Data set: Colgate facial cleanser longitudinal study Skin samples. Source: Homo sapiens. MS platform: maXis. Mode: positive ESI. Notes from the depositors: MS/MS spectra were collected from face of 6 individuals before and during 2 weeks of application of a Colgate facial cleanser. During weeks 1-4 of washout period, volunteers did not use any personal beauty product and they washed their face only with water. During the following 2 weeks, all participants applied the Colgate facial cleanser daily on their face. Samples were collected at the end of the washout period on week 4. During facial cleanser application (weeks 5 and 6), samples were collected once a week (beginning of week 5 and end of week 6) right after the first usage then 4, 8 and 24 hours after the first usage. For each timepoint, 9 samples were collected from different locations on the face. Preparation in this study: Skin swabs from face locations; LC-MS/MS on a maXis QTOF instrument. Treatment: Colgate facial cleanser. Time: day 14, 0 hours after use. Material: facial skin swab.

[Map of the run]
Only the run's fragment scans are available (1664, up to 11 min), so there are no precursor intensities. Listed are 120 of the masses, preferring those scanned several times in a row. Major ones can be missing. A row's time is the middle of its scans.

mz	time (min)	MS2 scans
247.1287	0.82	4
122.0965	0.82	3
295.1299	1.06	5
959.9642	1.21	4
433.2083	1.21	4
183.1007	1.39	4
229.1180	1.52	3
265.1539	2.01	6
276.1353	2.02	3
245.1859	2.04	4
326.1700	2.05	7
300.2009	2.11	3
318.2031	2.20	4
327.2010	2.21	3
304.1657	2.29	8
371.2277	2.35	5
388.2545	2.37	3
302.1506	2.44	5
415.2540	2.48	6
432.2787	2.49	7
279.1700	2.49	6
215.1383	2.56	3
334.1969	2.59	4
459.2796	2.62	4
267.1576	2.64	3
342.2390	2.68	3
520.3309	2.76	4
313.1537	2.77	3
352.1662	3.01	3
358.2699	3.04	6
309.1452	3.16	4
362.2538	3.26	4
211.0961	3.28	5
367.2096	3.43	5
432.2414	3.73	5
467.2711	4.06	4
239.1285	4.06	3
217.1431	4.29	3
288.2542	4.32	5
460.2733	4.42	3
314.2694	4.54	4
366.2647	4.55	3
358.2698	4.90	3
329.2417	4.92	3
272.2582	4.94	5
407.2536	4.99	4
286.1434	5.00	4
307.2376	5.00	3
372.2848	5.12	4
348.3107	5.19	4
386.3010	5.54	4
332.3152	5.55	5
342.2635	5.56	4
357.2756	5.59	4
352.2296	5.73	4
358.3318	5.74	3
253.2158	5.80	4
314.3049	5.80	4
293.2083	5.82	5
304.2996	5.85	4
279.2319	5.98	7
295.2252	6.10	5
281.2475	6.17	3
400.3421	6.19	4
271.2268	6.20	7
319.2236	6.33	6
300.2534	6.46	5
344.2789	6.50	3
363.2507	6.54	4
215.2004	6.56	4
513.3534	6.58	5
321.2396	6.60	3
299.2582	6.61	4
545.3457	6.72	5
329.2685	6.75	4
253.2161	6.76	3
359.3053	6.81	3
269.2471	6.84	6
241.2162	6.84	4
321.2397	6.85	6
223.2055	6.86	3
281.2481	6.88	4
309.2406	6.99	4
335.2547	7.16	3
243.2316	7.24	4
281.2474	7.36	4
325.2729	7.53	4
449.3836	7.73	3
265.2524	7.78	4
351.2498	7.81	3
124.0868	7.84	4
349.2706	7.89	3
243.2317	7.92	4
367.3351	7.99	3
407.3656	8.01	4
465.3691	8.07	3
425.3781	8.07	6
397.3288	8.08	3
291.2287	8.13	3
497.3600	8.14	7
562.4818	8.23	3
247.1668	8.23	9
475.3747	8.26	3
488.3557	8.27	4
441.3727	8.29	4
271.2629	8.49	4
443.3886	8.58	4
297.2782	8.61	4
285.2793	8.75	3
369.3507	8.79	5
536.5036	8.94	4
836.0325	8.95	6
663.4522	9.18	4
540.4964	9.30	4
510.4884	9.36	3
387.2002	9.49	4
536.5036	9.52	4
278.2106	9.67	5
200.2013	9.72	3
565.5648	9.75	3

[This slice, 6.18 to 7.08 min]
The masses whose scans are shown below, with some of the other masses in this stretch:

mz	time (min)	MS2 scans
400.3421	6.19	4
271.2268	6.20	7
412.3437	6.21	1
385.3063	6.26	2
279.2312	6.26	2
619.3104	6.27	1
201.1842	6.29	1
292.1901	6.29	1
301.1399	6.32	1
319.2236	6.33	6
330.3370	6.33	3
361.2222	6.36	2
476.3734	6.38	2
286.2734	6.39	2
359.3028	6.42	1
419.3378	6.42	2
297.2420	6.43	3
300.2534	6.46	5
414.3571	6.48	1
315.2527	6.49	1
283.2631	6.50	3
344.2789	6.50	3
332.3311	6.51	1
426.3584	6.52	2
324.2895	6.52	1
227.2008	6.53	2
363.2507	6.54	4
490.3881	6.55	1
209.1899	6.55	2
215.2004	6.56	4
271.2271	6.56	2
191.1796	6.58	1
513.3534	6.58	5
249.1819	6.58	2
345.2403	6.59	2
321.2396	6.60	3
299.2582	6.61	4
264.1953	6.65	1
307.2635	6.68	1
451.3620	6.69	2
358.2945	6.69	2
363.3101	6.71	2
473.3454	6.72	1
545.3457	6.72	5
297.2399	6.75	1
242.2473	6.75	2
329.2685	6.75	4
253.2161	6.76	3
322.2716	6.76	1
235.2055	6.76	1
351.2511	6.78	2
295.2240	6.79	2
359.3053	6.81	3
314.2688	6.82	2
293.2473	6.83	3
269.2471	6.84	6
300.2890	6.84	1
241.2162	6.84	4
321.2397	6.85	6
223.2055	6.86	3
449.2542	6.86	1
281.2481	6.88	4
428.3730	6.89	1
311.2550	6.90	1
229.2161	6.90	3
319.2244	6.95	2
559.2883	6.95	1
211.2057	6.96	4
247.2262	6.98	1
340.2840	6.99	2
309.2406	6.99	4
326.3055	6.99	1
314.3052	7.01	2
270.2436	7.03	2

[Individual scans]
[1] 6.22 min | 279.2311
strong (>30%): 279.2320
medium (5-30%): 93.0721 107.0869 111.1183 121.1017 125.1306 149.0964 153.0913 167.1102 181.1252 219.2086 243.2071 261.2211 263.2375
Composition C18H31O2+; not identified further.

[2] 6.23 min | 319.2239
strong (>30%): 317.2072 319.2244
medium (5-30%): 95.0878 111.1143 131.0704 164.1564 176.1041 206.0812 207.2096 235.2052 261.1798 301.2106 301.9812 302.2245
Tentative composition C20H31O3+. A better scan would help confirm this.

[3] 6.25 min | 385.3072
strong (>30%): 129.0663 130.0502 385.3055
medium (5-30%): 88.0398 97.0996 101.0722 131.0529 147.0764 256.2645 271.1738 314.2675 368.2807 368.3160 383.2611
Likely Gln-C16:0, CCCCCCCCCCCCCCCC(=O)NC(CCC(N)=O)C(=O)O or a close isomer (C21H40N2O4, [M+H]+). Confidence 0.75. Likely class: Carboxylic acids and derivatives.
Fragment ions: 385.3055 = C21H41N2O4+ precursor; 368.2807 = C21H38NO4+ loss of NH3; 314.2675 = C18H36NO3+ loss of C3H5NO; 256.2645 = C16H34NO+ loss of C5H7NO3; 147.0764 = C5H11N2O3+; 130.0502 = C5H8NO3+; 129.0663 = C5H9N2O2+; 88.0398 = C3H6NO2+
Possible structures for C21H40N2O4 [M+H]+ (probability): Gln-C16:0, CCCCCCCCCCCCCCCC(=O)NC(CCC(N)=O)C(=O)O, p=0.31; none of these, p=0.69

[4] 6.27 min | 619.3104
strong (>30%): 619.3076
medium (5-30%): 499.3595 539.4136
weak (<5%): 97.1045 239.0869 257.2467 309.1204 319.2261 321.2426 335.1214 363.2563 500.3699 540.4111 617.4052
No confident match or formula.

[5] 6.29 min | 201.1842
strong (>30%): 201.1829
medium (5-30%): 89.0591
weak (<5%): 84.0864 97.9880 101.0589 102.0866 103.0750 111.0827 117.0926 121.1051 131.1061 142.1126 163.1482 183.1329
C12H25O2+; most likely C12H24O2 as [M+H]+. No structure assigned.

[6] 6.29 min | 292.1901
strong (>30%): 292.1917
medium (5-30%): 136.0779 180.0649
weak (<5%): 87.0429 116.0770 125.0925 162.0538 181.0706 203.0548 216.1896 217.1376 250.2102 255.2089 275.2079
C17H26NO3+; most likely C17H25NO3 as [M+H]+. No structure assigned. Confidence 0.86.
Fragment ions: 292.1917 = C17H26NO3+ precursor; 180.0649 = C9H10NO3+ loss of C8H16; 162.0538 = C9H8NO2+ loss of C8H18O; 87.0429 = C4H7O2+
Possible structures for C17H25NO3 [M+H]+ (probability): octyl 4-acetamidobenzoate, CCCCCCCCOC(=O)c1ccc(NC(C)=O)cc1 (in silico), p=0.14; CCCCCCCCOC(=O)c1cccc(NC(C)=O)c1 (in silico), p=0.06; none of these, p=0.80

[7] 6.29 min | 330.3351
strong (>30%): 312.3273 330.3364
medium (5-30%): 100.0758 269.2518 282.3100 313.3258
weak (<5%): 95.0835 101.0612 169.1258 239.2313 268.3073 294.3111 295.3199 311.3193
Tentative composition C20H44NO2+. Confidence 0.90.
Fragment ions: 330.3364 = C20H44NO2+ precursor; 312.3273 = C20H42NO+ loss of H2O; 100.0758 = C5H10NO+

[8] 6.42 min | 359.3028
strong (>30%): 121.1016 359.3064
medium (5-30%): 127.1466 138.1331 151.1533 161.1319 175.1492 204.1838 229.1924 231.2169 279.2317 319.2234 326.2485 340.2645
Tentative composition C23H39N2O+. A better scan would help confirm this. Much of the strong signal is not assigned to this ion.

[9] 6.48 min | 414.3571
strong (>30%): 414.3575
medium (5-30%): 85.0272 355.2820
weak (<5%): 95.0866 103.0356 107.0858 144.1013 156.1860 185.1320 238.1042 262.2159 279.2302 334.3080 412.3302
Fragments are those of a acylcarnitine. Mass fits CAR 17:0, C24H47NO4, as [M+H]+.
Fragment ions: 414.3575 = C24H48NO4+ precursor; 355.2820 = C21H39O4+ loss of C3H9N; 334.3080 = C22H40NO+; 185.1320 = C14H17+; 144.1013 = C7H14NO2+; 107.0858 = C8H11+; 95.0866 = C7H11+; 85.0272 = C4H5O2+

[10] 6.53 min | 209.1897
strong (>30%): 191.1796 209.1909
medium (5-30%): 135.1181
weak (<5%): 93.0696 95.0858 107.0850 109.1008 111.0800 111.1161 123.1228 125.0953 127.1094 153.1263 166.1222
Composition C14H25O+; not identified further. Confidence 1.00.
Fragment ions: 209.1909 = C14H25O+ precursor; 191.1796 = C14H23+ loss of H2O; 153.1263 = C10H17O+ loss of C4H8; 125.0953 = C8H13O+ loss of C6H12; 111.1161 = C8H15+ loss of C6H10O; 111.0800 = C7H11O+ loss of C7H14; 109.1008 = C8H13+ loss of C6H12O; 107.0850 = C8H11+ loss of C6H14O; 95.0858 = C7H11+ loss of C7H14O; 93.0696 = C7H9+ loss of C7H16O

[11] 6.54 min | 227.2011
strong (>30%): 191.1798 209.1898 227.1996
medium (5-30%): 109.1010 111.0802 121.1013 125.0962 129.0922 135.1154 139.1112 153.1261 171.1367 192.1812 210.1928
Tentatively delta-Tetradecalactone, CCCCCCCCCC1CCCC(=O)O1 or a related isomer (C14H26O2, [M+H]+). Confidence 0.51. Likely class: Lactones.
Fragment ions: 227.1996 = C14H27O2+ precursor; 209.1898 = C14H25O+ loss of H2O; 191.1798 = C14H23+ loss of 2 H2O; 171.1367 = C10H19O2+ loss of C4H8; 153.1261 = C10H17O+ loss of C4H10O; 139.1112 = C9H15O+ loss of C5H12O; 125.0962 = C8H13O+ loss of C6H14O; 121.1013 = C9H13+; 111.0802 = C7H11O+ loss of C7H16O; 109.1010 = C8H13+ loss of C6H14O2
Possible structures for C14H26O2 [M+H]+ (probability): delta-Tetradecalactone, CCCCCCCCCC1CCCC(=O)O1, p=0.36; gamma-Tetradecalactone, CCCCCCCCCCC1CCC(=O)O1, p=0.07; 8-heptyloxocan-2-one, CCCCCCCC1CCCCCC(=O)O1, p=0.04; none of these, p=0.53

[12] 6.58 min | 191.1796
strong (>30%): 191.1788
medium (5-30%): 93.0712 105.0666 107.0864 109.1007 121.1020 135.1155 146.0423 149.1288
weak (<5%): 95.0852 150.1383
Appears at about the same time as scan 11, and together they fit one molecule, C14H26O2, as [M+H]+ there and [M+H-2H2O]+ here. That would make the ion C14H23+.
Fragment ions: 191.1788 = C14H23+ precursor; 135.1155 = C10H15+ loss of C4H8; 121.1020 = C9H13+ loss of C5H10; 109.1007 = C8H13+ loss of C6H10; 107.0864 = C8H11+ loss of C6H12; 95.0852 = C7H11+ loss of C7H12

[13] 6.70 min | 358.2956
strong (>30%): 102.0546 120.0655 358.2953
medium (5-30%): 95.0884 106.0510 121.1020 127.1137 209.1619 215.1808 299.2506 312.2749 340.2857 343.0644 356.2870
Composition C20H40NO4+; not identified further. Confidence 0.99. Likely class: Carboxylic acids and derivatives.
Fragment ions: 358.2953 = C20H40NO4+ precursor; 340.2857 = C20H38NO3+ loss of H2O; 121.1020 = C9H13+; 120.0655 = C4H10NO3+; 106.0510 = C3H8NO3+; 102.0546 = C4H8NO2+

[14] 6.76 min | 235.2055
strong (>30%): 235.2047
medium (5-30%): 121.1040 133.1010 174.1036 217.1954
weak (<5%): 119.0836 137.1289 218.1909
Composition C16H27O+; not identified further. Confidence 0.96.
Fragment ions: 235.2047 = C16H27O+ precursor; 217.1954 = C16H25+ loss of H2O; 133.1010 = C10H13+ loss of C6H14O

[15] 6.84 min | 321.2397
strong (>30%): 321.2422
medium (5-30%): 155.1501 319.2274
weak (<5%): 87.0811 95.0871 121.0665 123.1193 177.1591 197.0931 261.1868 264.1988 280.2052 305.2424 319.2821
Composition C20H33O3+; not identified further. A better scan would help confirm this.

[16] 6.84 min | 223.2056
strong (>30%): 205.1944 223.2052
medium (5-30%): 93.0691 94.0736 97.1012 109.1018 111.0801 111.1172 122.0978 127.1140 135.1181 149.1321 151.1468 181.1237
Composition C15H27O+; not identified further. Confidence 1.00.
Fragment ions: 223.2052 = C15H27O+ precursor; 205.1944 = C15H25+ loss of H2O; 151.1468 = C11H19+ loss of C4H8O; 149.1321 = C11H17+ loss of C4H10O; 111.1172 = C8H15+ loss of C7H12O; 111.0801 = C7H11O+ loss of C8H16; 109.1018 = C8H13+ loss of C7H14O; 97.1012 = C7H13+ loss of C8H14O; 93.0691 = C7H9+ loss of C8H18O

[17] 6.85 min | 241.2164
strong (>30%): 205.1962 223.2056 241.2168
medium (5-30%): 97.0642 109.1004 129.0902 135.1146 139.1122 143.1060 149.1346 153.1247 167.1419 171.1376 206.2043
C15H29O2+; most likely C15H28O2 as [M+H]+. No structure assigned. Confidence 0.93.
Fragment ions: 241.2168 = C15H29O2+ precursor; 223.2056 = C15H27O+ loss of H2O; 205.1962 = C15H25+ loss of 2 H2O; 171.1376 = C10H19O2+ loss of C5H10; 167.1419 = C11H19O+ loss of C4H10O; 143.1060 = C8H15O2+ loss of C7H14; 139.1122 = C9H15O+ loss of C6H14O; 129.0902 = C7H13O2+ loss of C8H16; 109.1004 = C8H13+ loss of C7H16O2; 97.0642 = C6H9O+ loss of C9H20O

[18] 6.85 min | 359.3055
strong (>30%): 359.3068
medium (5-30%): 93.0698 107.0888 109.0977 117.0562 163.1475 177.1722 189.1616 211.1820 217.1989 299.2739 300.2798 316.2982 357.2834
Tentative composition C23H39N2O+.

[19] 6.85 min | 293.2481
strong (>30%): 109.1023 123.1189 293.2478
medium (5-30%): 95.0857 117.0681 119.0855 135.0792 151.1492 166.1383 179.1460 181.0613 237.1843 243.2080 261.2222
Composition C19H33O2+; not identified further.

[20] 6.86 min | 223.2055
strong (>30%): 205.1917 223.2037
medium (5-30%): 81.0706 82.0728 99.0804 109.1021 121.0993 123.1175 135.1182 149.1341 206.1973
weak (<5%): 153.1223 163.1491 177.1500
Comes out with scan 17, and the two masses fit one molecule, C15H28O2, as [M+H]+ there and [M+H-H2O]+ here. The ion is then C15H27O+.

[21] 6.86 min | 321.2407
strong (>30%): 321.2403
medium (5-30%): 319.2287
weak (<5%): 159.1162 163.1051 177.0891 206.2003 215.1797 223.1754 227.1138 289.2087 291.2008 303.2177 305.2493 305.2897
Tentative composition C20H33O3+. A better scan would help confirm this.

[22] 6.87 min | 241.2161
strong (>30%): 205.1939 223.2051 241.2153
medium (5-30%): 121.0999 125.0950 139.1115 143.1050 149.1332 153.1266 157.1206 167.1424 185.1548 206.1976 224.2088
C15H29O2+; most likely C15H28O2 as [M+H]+. No structure assigned. Confidence 0.94.
Fragment ions: 241.2153 = C15H29O2+ precursor; 223.2051 = C15H27O+ loss of H2O; 205.1939 = C15H25+ loss of 2 H2O; 185.1548 = C11H21O2+ loss of C4H8; 167.1424 = C11H19O+ loss of C4H10O; 153.1266 = C10H17O+ loss of C5H12O; 139.1115 = C9H15O+ loss of C6H14O; 125.0950 = C8H13O+ loss of C7H16O; 121.0999 = C9H13+

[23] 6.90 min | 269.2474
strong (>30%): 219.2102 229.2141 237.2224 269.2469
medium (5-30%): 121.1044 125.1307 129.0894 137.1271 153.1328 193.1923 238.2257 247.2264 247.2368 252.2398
Composition C17H33O2+; not identified further. Confidence 0.98.
Fragment ions: 269.2469 = C17H33O2+ precursor; 237.2224 = C16H29O+ loss of CH4O; 229.2141 = C14H29O2+ loss of C3H4; 219.2102 = C16H27+

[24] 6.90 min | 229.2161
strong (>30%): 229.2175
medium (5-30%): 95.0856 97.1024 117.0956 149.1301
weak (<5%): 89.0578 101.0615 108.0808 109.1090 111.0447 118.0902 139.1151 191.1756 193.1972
Composition C14H29O2+; not identified further. Possibly formed in the source.

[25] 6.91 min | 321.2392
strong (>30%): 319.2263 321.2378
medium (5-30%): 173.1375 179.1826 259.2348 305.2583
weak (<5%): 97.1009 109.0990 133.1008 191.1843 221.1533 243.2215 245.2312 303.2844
Low-mass fragments fit 97.1009 C7H13+.

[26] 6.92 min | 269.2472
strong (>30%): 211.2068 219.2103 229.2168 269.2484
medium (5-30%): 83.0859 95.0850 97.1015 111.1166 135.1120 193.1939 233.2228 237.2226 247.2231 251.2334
Composition C17H33O2+; not identified further. Confidence 0.93.
Fragment ions: 269.2484 = C17H33O2+ precursor; 237.2226 = C16H29O+ loss of CH4O; 229.2168 = C14H29O2+ loss of C3H4; 219.2103 = C16H27+; 211.2068 = C14H27O+ loss of C3H6O; 193.1939 = C14H25+ loss of C3H8O2; 111.1166 = C8H15+ loss of C9H18O2; 97.1015 = C7H13+ loss of C10H20O2; 95.0850 = C7H11+ loss of C10H22O2; 83.0859 = C6H11+ loss of C11H22O2

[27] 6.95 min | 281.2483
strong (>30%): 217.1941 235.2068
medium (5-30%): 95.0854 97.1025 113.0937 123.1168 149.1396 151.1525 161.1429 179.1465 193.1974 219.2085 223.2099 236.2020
A weak lead: FA 16:2 ethyl ester, C18H32O2, [M+H]+.

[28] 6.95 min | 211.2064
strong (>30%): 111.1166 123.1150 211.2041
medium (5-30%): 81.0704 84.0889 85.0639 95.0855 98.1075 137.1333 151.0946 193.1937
C14H27O+; most likely C14H26O as [M+H]+. No structure assigned. Confidence 0.72.
Fragment ions: 211.2041 = C14H27O+ precursor; 193.1937 = C14H25+ loss of H2O; 137.1333 = C10H17+ loss of C4H10O; 111.1166 = C8H15+ loss of C6H12O; 95.0855 = C7H11+ loss of C7H16O; 85.0639 = C5H9O+ loss of C9H18; 81.0704 = C6H9+ loss of C8H18O
Possible structures for C14H26O [M+H]+ (probability): 3,3,5,5,8-pentamethylnona-1,7-dien-4-ol, C=CC(C)(C)C(O)C(C)(C)CC=C(C)C, p=0.11; none of these, p=0.89

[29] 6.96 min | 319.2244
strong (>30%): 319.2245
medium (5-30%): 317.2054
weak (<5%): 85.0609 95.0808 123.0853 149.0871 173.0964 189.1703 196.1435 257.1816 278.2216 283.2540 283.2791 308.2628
Tentative composition C20H31O3+. A better scan would help confirm this.

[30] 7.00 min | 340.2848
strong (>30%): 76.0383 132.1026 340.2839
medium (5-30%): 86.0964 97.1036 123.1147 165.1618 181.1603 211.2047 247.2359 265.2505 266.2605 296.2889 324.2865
Composition C20H38NO3+; not identified further. Confidence 0.99.
Fragment ions: 340.2839 = C20H38NO3+ precursor; 265.2505 = C18H33O+ loss of C2H5NO2; 211.2047 = C14H27O+ loss of C6H11NO2; 132.1026 = C6H14NO2+; 86.0964 = C5H12N+; 76.0383 = C2H6NO2+
Possible structures for C20H39NO4 [M+H-H2O]+ (probability): 2-(12-hydroxyoctadecanoylamino)acetic acid, CCCCCCC(O)CCCCCCCCCCC(=O)NCC(=O)O, p=0.06; none of these, p=0.94

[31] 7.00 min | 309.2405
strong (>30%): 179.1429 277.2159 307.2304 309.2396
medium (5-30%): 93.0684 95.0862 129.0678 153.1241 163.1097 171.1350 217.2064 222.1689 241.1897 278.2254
Tentative composition C19H33O3+. Confidence 0.60.
Fragment ions: 309.2396 = C19H33O3+ precursor; 277.2159 = C18H29O2+ loss of CH4O; 179.1429 = C12H19O+ loss of C7H14O2; 95.0862 = C7H11+

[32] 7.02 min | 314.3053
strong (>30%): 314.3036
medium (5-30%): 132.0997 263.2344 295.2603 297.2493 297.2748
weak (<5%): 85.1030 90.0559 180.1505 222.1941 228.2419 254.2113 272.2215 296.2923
Tentative composition C19H40NO2+.

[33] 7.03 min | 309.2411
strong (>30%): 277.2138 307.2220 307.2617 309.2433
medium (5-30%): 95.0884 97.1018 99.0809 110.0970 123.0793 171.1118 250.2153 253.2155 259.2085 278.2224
Composition C19H33O3+; not identified further. A better scan would help confirm this.

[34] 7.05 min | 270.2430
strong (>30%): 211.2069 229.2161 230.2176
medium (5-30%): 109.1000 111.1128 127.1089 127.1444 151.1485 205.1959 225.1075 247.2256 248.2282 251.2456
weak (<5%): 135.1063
Composition C16H32NO2+; not identified further. A better scan would help confirm this. Confidence 0.96.
Fragment ions: 229.2161 = C14H29O2+ loss of C2H3N; 211.2069 = C14H27O+ loss of C2H5NO; 205.1959 = C15H25+; 151.1485 = C11H19+ loss of C5H13NO2; 109.1000 = C8H13+ loss of C8H19NO2

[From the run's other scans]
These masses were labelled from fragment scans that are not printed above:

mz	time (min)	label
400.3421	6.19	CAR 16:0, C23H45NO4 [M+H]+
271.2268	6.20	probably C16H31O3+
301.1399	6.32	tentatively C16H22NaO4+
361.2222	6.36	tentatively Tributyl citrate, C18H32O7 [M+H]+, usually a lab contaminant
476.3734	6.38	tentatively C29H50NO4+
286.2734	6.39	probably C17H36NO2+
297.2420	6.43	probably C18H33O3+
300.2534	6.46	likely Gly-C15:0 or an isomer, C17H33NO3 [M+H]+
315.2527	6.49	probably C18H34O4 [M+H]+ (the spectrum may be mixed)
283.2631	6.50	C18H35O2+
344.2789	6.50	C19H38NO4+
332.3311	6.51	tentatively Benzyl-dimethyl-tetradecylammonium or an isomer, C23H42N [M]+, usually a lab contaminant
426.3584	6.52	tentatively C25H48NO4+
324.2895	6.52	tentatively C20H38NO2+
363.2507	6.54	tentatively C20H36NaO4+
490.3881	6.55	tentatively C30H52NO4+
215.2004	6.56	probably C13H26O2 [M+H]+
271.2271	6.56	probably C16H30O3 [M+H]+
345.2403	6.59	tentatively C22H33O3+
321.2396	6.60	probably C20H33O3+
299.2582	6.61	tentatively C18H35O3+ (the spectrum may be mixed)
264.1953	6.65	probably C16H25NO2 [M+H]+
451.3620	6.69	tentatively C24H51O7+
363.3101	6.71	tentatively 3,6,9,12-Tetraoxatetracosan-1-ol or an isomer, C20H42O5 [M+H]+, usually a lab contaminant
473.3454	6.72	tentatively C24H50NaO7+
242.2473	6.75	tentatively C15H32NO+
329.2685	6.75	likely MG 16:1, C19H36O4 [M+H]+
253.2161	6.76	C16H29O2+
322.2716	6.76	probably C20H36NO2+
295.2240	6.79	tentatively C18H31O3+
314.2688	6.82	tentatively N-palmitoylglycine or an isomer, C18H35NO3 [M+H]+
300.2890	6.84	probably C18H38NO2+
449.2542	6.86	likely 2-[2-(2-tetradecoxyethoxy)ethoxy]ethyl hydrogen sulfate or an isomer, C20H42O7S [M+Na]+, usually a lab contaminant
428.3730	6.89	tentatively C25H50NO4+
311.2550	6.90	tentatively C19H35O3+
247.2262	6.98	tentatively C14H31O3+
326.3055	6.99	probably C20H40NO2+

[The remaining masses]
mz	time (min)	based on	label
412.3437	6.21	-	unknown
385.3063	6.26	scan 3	likely Gln-C16:0 or an isomer, C21H40N2O4 [M+H]+
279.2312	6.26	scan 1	probably C18H31O2+
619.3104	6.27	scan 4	unknown
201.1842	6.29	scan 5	probably C12H24O2 [M+H]+
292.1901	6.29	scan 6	probably C17H25NO3 [M+H]+
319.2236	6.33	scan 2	tentatively C20H31O3+
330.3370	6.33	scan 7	tentatively C20H44NO2+
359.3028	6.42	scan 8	tentatively C23H39N2O+ (the spectrum may be mixed)
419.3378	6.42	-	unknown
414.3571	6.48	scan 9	CAR 17:0, C24H47NO4 [M+H]+
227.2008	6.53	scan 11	tentatively delta-Tetradecalactone or an isomer, C14H26O2 [M+H]+
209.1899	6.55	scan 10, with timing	probably [M+H-H2O]+ of the molecule that gives 227.2008 (tentatively delta-Tetradecalactone or an isomer)
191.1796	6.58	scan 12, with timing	probably [M+H-2H2O]+ of the molecule that gives 227.2008 (tentatively delta-Tetradecalactone or an isomer)
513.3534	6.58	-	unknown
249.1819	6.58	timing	probably [M+Na]+ of the molecule that gives 227.2008 (tentatively delta-Tetradecalactone or an isomer)
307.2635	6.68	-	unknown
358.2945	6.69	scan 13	C20H40NO4+
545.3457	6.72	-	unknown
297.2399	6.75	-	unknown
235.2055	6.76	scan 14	C16H27O+
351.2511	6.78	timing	probably [M+Na]+ of the molecule that gives 329.2685 (likely MG 16:1)
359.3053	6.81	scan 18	tentatively C23H39N2O+
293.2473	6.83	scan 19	probably C19H33O2+
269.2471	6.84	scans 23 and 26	C17H33O2+
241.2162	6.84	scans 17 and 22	probably C15H28O2 [M+H]+
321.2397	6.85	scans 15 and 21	probably C20H33O3+
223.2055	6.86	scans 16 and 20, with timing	probably [M+H-H2O]+ of the molecule that gives 241.2162 (C15H28O2)
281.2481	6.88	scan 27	tentatively FA 16:2 ethyl ester, C18H32O2 [M+H]+
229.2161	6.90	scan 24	probably C14H29O2+
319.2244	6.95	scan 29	tentatively C20H31O3+
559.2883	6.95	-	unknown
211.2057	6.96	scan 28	probably C14H26O [M+H]+
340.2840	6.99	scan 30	C20H38NO3+
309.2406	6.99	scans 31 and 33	tentatively C19H33O3+
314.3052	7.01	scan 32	tentatively C19H40NO2+
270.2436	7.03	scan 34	probably C16H32NO2+

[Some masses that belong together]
- At 6.53 min, 4 masses probably come from one molecule, tentatively delta-Tetradecalactone or an isomer (C14H26O2): 227.2008 [M+H]+, 249.1819 [M+Na]+, 209.1899 [M+H-H2O]+ and 191.1796 [M+H-2H2O]+.
- At 6.75 min, 2 masses probably come from one molecule, likely MG 16:1 (C19H36O4): 329.2685 [M+H]+ and 351.2511 [M+Na]+.
- At 6.84 min, 2 masses probably come from one molecule, C15H28O2: 241.2162 [M+H]+ and 223.2055 [M+H-H2O]+.